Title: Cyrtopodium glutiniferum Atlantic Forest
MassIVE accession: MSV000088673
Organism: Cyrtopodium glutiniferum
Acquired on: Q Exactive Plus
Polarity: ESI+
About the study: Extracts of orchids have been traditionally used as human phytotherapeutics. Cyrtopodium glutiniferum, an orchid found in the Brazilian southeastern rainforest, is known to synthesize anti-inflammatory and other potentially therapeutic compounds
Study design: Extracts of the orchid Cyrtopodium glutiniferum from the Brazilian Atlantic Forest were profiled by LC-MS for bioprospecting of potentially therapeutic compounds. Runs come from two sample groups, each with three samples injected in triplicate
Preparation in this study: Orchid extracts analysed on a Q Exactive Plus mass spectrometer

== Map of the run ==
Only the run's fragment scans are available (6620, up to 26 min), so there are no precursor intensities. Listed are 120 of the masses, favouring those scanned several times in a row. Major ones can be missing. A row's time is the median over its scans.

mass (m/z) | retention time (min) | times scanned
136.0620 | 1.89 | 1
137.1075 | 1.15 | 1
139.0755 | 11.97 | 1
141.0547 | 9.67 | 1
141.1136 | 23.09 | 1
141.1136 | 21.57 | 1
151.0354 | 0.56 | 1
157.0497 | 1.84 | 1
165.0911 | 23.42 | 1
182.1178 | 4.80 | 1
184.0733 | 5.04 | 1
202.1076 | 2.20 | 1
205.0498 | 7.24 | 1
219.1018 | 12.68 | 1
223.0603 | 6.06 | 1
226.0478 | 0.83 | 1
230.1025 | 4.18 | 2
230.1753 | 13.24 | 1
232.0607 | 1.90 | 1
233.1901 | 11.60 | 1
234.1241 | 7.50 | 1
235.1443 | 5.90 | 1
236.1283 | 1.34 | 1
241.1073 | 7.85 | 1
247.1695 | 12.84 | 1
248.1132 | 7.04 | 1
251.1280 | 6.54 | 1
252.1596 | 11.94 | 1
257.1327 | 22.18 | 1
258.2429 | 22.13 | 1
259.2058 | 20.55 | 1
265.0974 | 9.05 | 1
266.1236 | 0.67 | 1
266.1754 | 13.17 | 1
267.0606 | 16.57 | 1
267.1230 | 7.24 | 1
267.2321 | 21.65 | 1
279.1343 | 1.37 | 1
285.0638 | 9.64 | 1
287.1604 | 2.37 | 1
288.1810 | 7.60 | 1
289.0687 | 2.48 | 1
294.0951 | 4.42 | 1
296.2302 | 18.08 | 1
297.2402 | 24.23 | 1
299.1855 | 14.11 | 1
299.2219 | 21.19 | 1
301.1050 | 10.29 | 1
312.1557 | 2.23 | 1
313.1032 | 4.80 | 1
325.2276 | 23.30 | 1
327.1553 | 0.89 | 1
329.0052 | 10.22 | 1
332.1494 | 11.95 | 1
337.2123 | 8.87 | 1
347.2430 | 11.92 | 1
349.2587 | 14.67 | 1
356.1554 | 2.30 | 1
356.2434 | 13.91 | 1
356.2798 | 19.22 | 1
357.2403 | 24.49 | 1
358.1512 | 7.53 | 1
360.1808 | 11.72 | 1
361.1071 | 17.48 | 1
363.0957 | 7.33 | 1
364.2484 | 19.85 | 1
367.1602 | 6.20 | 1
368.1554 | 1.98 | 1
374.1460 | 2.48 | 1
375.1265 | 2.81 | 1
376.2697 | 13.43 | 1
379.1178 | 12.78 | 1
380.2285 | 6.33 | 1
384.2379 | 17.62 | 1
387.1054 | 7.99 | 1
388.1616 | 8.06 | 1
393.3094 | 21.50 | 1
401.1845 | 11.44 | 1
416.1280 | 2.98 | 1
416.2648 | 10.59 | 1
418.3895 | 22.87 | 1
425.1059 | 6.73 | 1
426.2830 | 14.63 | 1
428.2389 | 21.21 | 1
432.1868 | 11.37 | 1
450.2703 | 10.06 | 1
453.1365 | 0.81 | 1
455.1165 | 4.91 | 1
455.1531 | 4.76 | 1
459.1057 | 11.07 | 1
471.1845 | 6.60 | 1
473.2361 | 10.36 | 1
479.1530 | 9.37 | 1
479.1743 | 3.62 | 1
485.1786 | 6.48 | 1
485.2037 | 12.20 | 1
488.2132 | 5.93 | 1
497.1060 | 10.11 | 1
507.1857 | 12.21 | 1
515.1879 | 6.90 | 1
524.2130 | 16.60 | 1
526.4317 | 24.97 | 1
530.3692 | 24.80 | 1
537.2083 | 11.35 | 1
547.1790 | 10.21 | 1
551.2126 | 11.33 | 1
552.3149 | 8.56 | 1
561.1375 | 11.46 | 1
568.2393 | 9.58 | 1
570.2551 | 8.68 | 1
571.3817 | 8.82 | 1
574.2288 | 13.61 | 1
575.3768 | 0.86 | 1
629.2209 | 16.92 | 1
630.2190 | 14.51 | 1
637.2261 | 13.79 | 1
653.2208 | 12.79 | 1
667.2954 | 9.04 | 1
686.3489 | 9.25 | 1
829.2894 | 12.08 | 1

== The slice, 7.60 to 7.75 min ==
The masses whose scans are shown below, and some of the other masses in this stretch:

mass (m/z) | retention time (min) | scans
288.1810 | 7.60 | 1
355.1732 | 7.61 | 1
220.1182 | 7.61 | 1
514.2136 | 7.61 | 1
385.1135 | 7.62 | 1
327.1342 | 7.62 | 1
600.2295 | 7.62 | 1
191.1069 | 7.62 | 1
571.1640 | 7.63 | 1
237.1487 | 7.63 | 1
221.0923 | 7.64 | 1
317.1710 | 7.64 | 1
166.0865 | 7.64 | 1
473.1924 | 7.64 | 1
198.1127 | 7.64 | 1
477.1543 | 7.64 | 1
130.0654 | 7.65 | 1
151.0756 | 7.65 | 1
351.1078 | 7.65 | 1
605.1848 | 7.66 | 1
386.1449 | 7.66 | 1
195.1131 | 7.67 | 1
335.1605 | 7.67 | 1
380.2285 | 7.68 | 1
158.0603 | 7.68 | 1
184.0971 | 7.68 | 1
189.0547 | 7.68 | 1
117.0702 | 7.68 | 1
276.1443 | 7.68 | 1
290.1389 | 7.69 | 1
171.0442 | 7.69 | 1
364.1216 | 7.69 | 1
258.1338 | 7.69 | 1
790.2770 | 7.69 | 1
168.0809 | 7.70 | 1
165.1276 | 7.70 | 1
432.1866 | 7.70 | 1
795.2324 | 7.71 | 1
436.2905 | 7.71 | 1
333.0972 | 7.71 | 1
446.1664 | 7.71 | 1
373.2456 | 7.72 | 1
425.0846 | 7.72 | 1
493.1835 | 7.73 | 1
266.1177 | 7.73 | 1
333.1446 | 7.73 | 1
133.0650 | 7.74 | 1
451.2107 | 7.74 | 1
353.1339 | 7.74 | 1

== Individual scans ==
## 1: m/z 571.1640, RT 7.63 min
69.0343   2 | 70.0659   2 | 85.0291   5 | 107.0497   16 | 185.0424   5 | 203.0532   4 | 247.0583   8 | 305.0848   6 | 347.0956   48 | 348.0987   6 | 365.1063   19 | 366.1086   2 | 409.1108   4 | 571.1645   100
C23H32NaO15+; most likely C23H32O15 as [M+Na]+. No structure assigned.
Fragment ions: 69.0343: C4H5O+; 85.0291: C4H5O2+; 107.0497: C7H7O+; 185.0424: C6H10NaO5+; 203.0532: C6H12NaO6+; 247.0583: C11H12NaO5+; 305.0848: C10H18NaO9+; 347.0956: C12H20NaO10+; 365.1063: C12H22NaO11+; 571.1645: precursor

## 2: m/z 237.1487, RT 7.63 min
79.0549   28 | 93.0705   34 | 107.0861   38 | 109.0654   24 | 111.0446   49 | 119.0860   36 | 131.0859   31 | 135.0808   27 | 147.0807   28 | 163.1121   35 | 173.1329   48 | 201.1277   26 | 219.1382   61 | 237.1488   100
Ion formula C14H21O3+; adduct and structure open.
Fragment ions: 79.0549: C6H7+; 93.0705: C7H9+; 107.0861: C8H11+; 109.0654: C7H9O+; 111.0446: C6H7O2+; 119.0860: C9H11+; 131.0859: C10H11+; 135.0808: C9H11O+; 147.0807: C10H11O+ (C4H10O2 lost); 163.1121: C11H15O+ (C3H6O2 lost); 173.1329: C13H17+ (CH2O2 + H2O lost); 201.1277: C14H17O+ (2 H2O lost); 219.1382: C14H19O2+ (H2O lost); 237.1488: precursor

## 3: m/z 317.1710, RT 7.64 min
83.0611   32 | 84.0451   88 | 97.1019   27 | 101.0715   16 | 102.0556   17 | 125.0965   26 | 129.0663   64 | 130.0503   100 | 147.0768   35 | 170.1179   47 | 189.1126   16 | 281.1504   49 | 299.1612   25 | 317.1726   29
C14H25N2O6+; most likely C14H24N2O6 as [M+H]+. No structure assigned. Class: Carboxylic acids and derivatives.
Candidates for C14H24N2O6 [M+H]+, with the chance of each: NC(=O)CCC(NC(=O)CCCCCCCC(=O)O)C(=O)O (in silico) 0.20; something else 0.80
Fragment ions: 83.0611: C4H7N2+; 84.0451: C4H6NO+; 97.1019: C7H13+; 101.0715: C4H9N2O+; 102.0556: C4H8NO2+; 125.0965: C8H13O+; 129.0663: C5H9N2O2+; 130.0503: C5H8NO3+; 147.0768: C5H11N2O3+; 170.1179: C9H16NO2+; 189.1126: C9H17O4+; 281.1504: C14H21N2O4+ (2 H2O lost); 299.1612: C14H23N2O5+ (H2O lost); 317.1726: precursor

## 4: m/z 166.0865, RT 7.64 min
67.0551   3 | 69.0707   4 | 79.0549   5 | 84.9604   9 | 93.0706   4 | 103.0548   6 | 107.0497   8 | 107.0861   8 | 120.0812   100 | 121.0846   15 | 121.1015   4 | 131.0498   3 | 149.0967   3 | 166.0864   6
C9H11NO2, [M+H]+: Phenylalanine or an isomer (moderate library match). NC(Cc1ccccc1)C(=O)O.
Fragment ions: 79.0549: C6H7+ (C3H5NO2 lost); 93.0706: C7H9+ (C2H3NO2 lost); 103.0548: C8H7+ (CH5NO2 lost); 107.0497: C7H7O+ (C2H5NO lost); 120.0812: C8H10N+ (CH2O2 lost); 131.0498: C9H7O+ (H2O + NH3 lost); 166.0864: precursor

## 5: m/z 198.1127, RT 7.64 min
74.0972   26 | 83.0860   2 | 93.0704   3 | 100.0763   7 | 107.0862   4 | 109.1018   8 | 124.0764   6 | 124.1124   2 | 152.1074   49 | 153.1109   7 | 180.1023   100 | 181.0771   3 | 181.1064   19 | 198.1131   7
C10H16NO3+; most likely C10H15NO3 as [M+H]+. No structure assigned.
Fragment ions: 74.0972: C4H12N+; 100.0763: C5H10NO+ (C5H6O2 lost); 109.1018: C8H13+ (C2H3NO3 lost); 124.0764: C7H10NO+ (C3H6O2 lost); 152.1074: C9H14NO+ (CH2O2 lost); 180.1023: C10H14NO2+ (H2O lost); 198.1131: precursor

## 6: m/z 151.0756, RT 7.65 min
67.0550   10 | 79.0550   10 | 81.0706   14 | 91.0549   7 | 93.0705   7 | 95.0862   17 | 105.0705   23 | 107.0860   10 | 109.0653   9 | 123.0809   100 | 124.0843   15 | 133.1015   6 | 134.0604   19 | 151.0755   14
Ion formula C9H11O2+; adduct and structure open.
Fragment ions: 67.0550: C5H7+ (C4H4O2 lost); 79.0550: C6H7+ (C3H4O2 lost); 81.0706: C6H9+ (C3H2O2 lost); 91.0549: C7H7+ (C2H4O2 lost); 93.0705: C7H9+ (C2H2O2 lost); 95.0862: C7H11+ (C2O2 lost); 105.0705: C8H9+ (CH2O2 lost); 107.0860: C8H11+ (CO2 lost); 109.0653: C7H9O+ (C2H2O lost); 123.0809: C8H11O+ (CO lost); 151.0755: precursor

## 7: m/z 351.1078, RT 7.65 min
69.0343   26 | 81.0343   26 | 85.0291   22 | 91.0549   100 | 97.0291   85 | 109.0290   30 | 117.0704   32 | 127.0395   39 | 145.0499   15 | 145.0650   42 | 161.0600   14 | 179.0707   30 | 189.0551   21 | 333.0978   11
Ion formula C17H19O8+; adduct and structure open.
Fragment ions: 69.0343: C4H5O+; 81.0343: C5H5O+; 85.0291: C4H5O2+; 91.0549: C7H7+; 97.0291: C5H5O2+; 109.0290: C6H5O2+; 117.0704: C9H9+; 127.0395: C6H7O3+; 145.0499: C6H9O4+; 145.0650: C10H9O+; 161.0600: C10H9O2+; 179.0707: C10H11O3+; 189.0551: C11H9O3+; 333.0978: C17H17O7+ (H2O lost)

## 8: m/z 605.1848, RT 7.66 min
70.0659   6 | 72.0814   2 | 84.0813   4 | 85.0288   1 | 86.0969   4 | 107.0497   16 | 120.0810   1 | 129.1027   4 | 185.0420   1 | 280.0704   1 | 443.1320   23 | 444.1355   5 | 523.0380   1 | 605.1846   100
By mass alone: 129.1027 C6H13N2O+, 107.0497 C7H7O+, 86.0969 C5H12N+, 84.0813 C5H10N+, 72.0814 C4H10N+.

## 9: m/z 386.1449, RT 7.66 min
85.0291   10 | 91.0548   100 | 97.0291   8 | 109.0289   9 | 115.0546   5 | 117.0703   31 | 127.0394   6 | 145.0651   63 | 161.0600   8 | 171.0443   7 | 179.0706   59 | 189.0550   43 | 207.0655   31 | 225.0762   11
Ion formula C17H24NO9+; adduct and structure open.
Fragment ions: 85.0291: C4H5O2+; 91.0548: C7H7+; 97.0291: C5H5O2+; 109.0289: C6H5O2+; 115.0546: C9H7+; 117.0703: C9H9+; 127.0394: C6H7O3+; 145.0651: C10H9O+; 161.0600: C10H9O2+; 171.0443: C11H7O2+; 179.0706: C10H11O3+; 189.0550: C11H9O3+; 207.0655: C11H11O4+; 225.0762: C11H13O5+

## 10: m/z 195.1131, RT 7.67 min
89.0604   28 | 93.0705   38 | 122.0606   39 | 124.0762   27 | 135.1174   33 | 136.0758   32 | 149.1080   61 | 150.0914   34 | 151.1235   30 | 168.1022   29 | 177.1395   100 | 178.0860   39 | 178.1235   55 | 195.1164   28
Ion formula C10H15N2O2+; adduct and structure open.
Fragment ions: 93.0705: C7H9+; 122.0606: C7H8NO+ (C3H7NO lost); 124.0762: C7H10NO+ (C3H5NO lost); 136.0758: C8H10NO+ (C2H5NO lost); 149.1080: C9H13N2+ (CH2O2 lost); 150.0914: C9H12NO+ (CH3NO lost); 151.1235: C9H15N2+ (CO2 lost); 168.1022: C9H14NO2+ (HCN lost)

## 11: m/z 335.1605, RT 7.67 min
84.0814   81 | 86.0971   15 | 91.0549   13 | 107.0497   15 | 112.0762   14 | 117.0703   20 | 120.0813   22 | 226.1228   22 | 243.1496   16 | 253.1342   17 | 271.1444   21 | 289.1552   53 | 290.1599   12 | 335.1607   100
C17H23N2O5+; most likely C17H22N2O5 as [M+H]+. No structure assigned.
Fragment ions: 84.0814: C5H10N+; 86.0971: C5H12N+; 91.0549: C7H7+; 107.0497: C7H7O+; 112.0762: C6H10NO+; 117.0703: C9H9+; 120.0813: C8H10N+; 226.1228: C15H16NO+; 243.1496: C15H19N2O+ (C2H4O4 lost); 253.1342: C16H17N2O+; 271.1444: C16H19N2O2+ (CH2O2 + H2O lost); 289.1552: C16H21N2O3+ (CH2O2 lost); 335.1607: precursor

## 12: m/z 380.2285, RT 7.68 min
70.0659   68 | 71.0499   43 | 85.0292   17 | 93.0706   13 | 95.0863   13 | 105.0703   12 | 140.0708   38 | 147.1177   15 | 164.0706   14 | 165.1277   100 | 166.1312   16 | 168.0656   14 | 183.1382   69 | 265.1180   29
Ion formula C17H34NO8+; adduct and structure open.
Fragment ions: 71.0499: C4H7O+; 85.0292: C4H5O2+; 93.0706: C7H9+; 95.0863: C7H11+; 105.0703: C8H9+; 147.1177: C11H15+; 164.0706: C9H10NO2+; 165.1277: C11H17O+; 168.0656: C8H10NO3+; 183.1382: C11H19O2+

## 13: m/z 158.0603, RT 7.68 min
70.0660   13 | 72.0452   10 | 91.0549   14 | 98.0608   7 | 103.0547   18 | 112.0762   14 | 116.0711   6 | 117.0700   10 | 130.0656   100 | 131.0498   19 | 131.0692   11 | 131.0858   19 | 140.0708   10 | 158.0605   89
Best ion formula, uncertain: C10H8NO+. Possibly formed in the source.
Fragment ions: 91.0549: C7H7+ (C3HNO lost); 103.0547: C8H7+ (C2HNO lost); 130.0656: C9H8N+ (CO lost); 131.0498: C9H7O+ (HCN lost); 158.0605: precursor

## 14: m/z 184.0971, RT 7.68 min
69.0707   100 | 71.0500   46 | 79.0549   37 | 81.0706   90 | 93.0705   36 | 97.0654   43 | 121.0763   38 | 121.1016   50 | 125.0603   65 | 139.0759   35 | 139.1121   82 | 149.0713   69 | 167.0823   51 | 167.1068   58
Ion formula C9H14NO3+; adduct and structure open.
Fragment ions: 69.0707: C5H9+; 71.0500: C4H7O+; 79.0549: C6H7+; 81.0706: C6H9+; 93.0705: C7H9+ (C2H5NO3 lost); 97.0654: C6H9O+ (C3H5NO2 lost); 125.0603: C7H9O2+ (C2H5NO lost); 139.0759: C8H11O2+ (CH3NO lost)

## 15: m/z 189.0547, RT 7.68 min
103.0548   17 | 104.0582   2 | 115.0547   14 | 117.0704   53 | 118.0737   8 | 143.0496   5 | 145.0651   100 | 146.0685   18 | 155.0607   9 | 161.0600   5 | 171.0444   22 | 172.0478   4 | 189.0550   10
Ion formula C11H9O3+; adduct and structure open.
Fragment ions: 103.0548: C8H7+ (C3H2O3 lost); 115.0547: C9H7+ (C2H2O3 lost); 117.0704: C9H9+ (C2O3 lost); 143.0496: C10H7O+ (CH2O2 lost); 145.0651: C10H9O+ (CO2 lost); 161.0600: C10H9O2+ (CO lost); 171.0444: C11H7O2+ (H2O lost); 189.0550: precursor

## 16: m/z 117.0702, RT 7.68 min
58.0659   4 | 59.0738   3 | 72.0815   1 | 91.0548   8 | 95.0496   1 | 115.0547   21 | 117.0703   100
Ion formula C9H9+; adduct and structure open.

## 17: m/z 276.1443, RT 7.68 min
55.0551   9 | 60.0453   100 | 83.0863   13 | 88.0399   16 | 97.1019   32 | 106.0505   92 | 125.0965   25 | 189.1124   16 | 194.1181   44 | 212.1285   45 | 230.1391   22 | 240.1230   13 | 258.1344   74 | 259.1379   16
C12H22NO6+; most likely C12H21NO6 as [M+H]+. No structure assigned.
Candidates for C12H21NO6 [M+H]+, with the chance of each: O=C(O)CCCCCCCC(=O)NC(CO)C(=O)O (in silico) 0.14; something else 0.86
Fragment ions: 55.0551: C4H7+; 60.0453: C2H6NO+; 83.0863: C6H11+; 88.0399: C3H6NO2+; 97.1019: C7H13+; 106.0505: C3H8NO3+; 125.0965: C8H13O+; 189.1124: C9H17O4+ (C3H5NO2 lost); 194.1181: C11H16NO2+; 212.1285: C11H18NO3+ (CH2O2 + H2O lost); 230.1391: C11H20NO4+ (CH2O2 lost); 240.1230: C12H18NO4+ (2 H2O lost); 258.1344: C12H20NO5+ (H2O lost)

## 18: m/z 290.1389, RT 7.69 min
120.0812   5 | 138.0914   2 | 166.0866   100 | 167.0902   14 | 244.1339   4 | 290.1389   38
C16H20NO4+; most likely C16H19NO4 as [M+H]+. No structure assigned.
Fragment ions: 120.0812: C8H10N+; 166.0866: C9H12NO2+; 244.1339: C15H18NO2+ (CH2O2 lost); 290.1389: precursor

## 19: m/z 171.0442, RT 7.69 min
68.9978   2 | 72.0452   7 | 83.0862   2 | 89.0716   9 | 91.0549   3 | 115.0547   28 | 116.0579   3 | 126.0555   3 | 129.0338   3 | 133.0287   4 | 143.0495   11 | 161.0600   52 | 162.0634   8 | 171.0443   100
Ion formula C11H7O2+; adduct and structure open.

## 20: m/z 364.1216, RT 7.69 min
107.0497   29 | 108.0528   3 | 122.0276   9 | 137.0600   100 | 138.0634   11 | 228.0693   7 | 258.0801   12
C18H22NO5S+; most likely C18H21NO5S as [M+H]+. No structure assigned.
Fragment ions: 107.0497: C7H7O+; 122.0276: C3H8NO2S+; 137.0600: C8H9O2+; 228.0693: C10H14NO3S+; 258.0801: C11H16NO4S+

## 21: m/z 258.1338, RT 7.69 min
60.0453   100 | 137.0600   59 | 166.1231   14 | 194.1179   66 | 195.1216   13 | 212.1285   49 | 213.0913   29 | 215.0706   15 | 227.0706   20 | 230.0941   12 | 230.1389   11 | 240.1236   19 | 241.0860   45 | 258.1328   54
Appears at about the same time as scan 17, and the two masses fit one molecule, C12H21NO6, as [M+H]+ there and [M+H-H2O]+ here. That would make the ion C12H20NO5+.
Candidates for C12H21NO6 [M+H-H2O]+, with the chance of each: O=C(O)CCCCCCCC(=O)NC(CO)C(=O)O (in silico) 0.21; something else 0.79
Fragment ions: 60.0453: C2H6NO+; 137.0600: C8H9O2+; 166.1231: C10H16NO+ (C2H4O4 lost); 194.1179: C11H16NO2+ (CH2O2 + H2O lost); 212.1285: C11H18NO3+ (CH2O2 lost); 230.1389: C11H20NO4+ (CO lost); 240.1236: C12H18NO4+ (H2O lost); 258.1328: precursor

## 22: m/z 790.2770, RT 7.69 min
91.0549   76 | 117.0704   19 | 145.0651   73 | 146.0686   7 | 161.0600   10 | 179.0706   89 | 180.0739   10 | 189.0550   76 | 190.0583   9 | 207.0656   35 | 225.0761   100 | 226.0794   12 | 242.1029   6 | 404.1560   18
C34H48NO20+; most likely C17H22O10 as [2M+NH4]+. No structure assigned. Another ion of the same compound would help confirm this.
Fragment ions: 91.0549: C7H7+; 117.0704: C9H9+; 145.0651: C10H9O+; 161.0600: C10H9O2+; 179.0706: C10H11O3+; 189.0550: C11H9O3+; 207.0656: C11H11O4+; 225.0761: C11H13O5+; 242.1029: C11H16NO5+; 404.1560: C17H26NO10+

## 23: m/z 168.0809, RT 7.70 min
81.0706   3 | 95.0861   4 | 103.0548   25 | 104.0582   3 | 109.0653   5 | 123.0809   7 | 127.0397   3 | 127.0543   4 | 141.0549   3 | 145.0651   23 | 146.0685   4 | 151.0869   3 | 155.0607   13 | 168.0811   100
By mass alone: 127.0543 C10H7+, 103.0548 C8H7+.

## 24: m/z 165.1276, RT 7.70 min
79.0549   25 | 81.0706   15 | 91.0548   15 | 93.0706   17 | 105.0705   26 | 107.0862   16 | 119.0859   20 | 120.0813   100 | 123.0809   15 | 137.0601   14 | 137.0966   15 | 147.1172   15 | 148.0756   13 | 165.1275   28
Neutral losses: H2O to 147.1172, C2H4 to 137.0966, C3H6 to 123.0809, C2H6O to 119.0859. By mass alone: 147.1172 C11H15+, 137.0966 C9H13O+, 123.0809 C8H11O+, 120.0813 C8H10N+, 119.0859 C9H11+, 107.0862 C8H11+, 105.0705 C8H9+, 93.0706 C7H9+, 91.0548 C7H7+, 81.0706 C6H9+, 79.0549 C6H7+.

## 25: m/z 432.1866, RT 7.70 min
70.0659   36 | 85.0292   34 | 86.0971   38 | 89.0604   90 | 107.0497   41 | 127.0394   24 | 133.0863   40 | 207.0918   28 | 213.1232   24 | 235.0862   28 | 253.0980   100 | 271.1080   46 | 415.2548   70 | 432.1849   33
Best ion formula, uncertain: C19H30NO10+. This scan alone may not settle the call.
Fragment ions: 70.0659: C4H8N+; 85.0292: C4H5O2+; 86.0971: C5H12N+; 89.0604: C4H9O2+; 107.0497: C7H7O+; 127.0394: C6H7O3+; 133.0863: C6H13O3+; 432.1849: precursor

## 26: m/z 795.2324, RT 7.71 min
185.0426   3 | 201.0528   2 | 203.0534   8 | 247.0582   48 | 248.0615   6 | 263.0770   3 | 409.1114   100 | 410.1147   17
Appears at about the same time as scan 22, and the two masses fit one molecule, C17H22O10, as [2M+NH4]+ there and [2M+Na]+ here. So this ion is probably C34H44NaO20+.
Fragment ions: 203.0534: C6H12NaO6+; 247.0582: C11H12NaO5+; 409.1114: C17H22NaO10+

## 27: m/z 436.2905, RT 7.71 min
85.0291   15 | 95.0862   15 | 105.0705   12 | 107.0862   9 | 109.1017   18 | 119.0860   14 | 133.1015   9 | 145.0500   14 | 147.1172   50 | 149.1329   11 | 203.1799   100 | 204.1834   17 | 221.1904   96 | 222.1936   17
C21H42NO8+; most likely C21H38O8 as [M+NH4]+. No structure assigned.
Fragment ions: 85.0291: C4H5O2+; 95.0862: C7H11+; 105.0705: C8H9+; 107.0862: C8H11+; 109.1017: C8H13+; 119.0860: C9H11+; 133.1015: C10H13+; 145.0500: C6H9O4+; 147.1172: C11H15+; 149.1329: C11H17+; 203.1799: C15H23+; 221.1904: C15H25O+

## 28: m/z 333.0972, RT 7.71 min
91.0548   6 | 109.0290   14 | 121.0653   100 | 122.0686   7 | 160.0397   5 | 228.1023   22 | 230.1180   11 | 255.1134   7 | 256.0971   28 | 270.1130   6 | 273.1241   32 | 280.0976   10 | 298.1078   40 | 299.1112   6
Ion formula C17H17O7+; adduct and structure open. Another ion of the same compound would help confirm this. Much of the strong signal is not assigned to this ion.

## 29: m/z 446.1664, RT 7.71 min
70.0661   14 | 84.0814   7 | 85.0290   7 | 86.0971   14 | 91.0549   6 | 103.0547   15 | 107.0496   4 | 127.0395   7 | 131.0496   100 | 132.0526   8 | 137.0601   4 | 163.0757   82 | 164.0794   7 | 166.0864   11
C19H28NO11+; most likely C19H24O11 as [M+NH4]+. No structure assigned.
Candidates for C19H24O11 [M+NH4]+, with the chance of each: COc1cc(C=CCO)ccc1OC1OC(COC(=O)CC(=O)O)C(O)C(O)C1O (in silico) 0.16; COc1cc(C=CCOC2OC(COC(=O)CC(=O)O)C(O)C(O)C2O)ccc1O (in silico) 0.03; something else 0.81
Fragment ions: 85.0290: C4H5O2+; 91.0549: C7H7+; 103.0547: C8H7+; 127.0395: C6H7O3+; 131.0496: C9H7O+; 137.0601: C8H9O2+; 163.0757: C10H11O2+; 166.0864: C9H12NO2+

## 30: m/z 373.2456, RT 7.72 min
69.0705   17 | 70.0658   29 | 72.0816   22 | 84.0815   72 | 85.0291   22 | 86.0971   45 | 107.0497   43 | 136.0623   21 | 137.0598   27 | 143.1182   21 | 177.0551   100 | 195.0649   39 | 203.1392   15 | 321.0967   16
By mass alone: 143.1182 C7H15N2O+, 136.0623 C5H6N5+, 107.0497 C7H7O+, 86.0971 C5H12N+, 85.0291 C4H5O2+, 84.0815 C5H10N+, 72.0816 C4H10N+, 70.0658 C4H8N+, 69.0705 C5H9+.

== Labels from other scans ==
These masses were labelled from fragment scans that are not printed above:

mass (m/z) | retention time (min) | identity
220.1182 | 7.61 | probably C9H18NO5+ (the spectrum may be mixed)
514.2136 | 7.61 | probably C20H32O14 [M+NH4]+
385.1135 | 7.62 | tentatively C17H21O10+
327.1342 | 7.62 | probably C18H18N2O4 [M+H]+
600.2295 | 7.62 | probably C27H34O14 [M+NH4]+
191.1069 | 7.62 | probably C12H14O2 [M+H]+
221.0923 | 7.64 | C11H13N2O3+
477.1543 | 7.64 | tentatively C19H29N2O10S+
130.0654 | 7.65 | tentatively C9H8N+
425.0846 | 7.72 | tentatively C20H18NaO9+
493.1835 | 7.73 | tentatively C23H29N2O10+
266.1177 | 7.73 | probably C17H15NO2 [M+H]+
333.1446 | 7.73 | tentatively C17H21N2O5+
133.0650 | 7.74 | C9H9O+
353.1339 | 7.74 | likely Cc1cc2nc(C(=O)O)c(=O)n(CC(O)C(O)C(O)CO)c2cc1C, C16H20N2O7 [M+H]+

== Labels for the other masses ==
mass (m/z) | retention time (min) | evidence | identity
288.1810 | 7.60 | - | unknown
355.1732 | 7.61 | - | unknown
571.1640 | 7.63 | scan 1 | probably C23H32O15 [M+Na]+
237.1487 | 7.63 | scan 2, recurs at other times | C14H21O3+ (perhaps background, or a peak's tail)
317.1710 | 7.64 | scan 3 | probably C14H24N2O6 [M+H]+
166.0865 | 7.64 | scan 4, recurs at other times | tentatively Phenylalanine or an isomer, C9H11NO2 [M+H]+ (perhaps background, or a peak's tail)
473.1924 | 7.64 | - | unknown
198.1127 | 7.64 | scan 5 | probably C10H15NO3 [M+H]+
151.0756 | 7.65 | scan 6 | C9H11O2+
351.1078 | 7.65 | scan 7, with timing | probably [M+H-2H2O]+ of the molecule that gives 790.2770 (C17H22O10)
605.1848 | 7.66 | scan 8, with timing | probably [M+Na]+ of the molecule that gives 600.2295 (C27H34O14)
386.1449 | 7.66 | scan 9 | C17H24NO9+
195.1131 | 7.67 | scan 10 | C10H15N2O2+
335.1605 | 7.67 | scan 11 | probably C17H22N2O5 [M+H]+
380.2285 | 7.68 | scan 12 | C17H34NO8+
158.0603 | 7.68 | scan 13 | tentatively C10H8NO+
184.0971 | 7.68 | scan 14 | C9H14NO3+
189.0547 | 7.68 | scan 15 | C11H9O3+
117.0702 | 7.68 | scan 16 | probably C9H9+
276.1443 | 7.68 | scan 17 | probably C12H21NO6 [M+H]+
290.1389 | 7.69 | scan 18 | probably C16H19NO4 [M+H]+
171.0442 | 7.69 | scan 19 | probably C11H7O2+
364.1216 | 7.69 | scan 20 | probably C18H21NO5S [M+H]+
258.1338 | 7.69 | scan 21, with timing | probably [M+H-H2O]+ of the molecule that gives 276.1443 (C12H21NO6)
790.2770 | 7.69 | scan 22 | probably C17H22O10 [2M+NH4]+
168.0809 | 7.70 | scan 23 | unknown
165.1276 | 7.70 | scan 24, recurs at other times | unknown (perhaps background, or a peak's tail)
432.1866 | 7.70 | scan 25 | tentatively C19H30NO10+
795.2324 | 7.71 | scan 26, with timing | probably [2M+Na]+ of the molecule that gives 790.2770 (C17H22O10)
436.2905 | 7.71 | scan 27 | probably C21H38O8 [M+NH4]+
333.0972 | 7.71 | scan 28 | probably C17H17O7+ (the spectrum may be mixed)
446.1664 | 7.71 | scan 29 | probably C19H24O11 [M+NH4]+
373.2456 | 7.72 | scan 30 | unknown
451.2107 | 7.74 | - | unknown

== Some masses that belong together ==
- At 7.62 min, 2 masses probably come from one molecule, C27H34O14: 600.2295 [M+NH4]+ and 605.1848 [M+Na]+.
- At 7.68 min, 2 masses probably come from one molecule, C12H21NO6: 276.1443 [M+H]+ and 258.1338 [M+H-H2O]+.
- At 7.69 min, 3 masses probably come from one molecule, C17H22O10: 790.2770 [2M+NH4]+, 351.1078 [M+H-2H2O]+ and 795.2324 [2M+Na]+.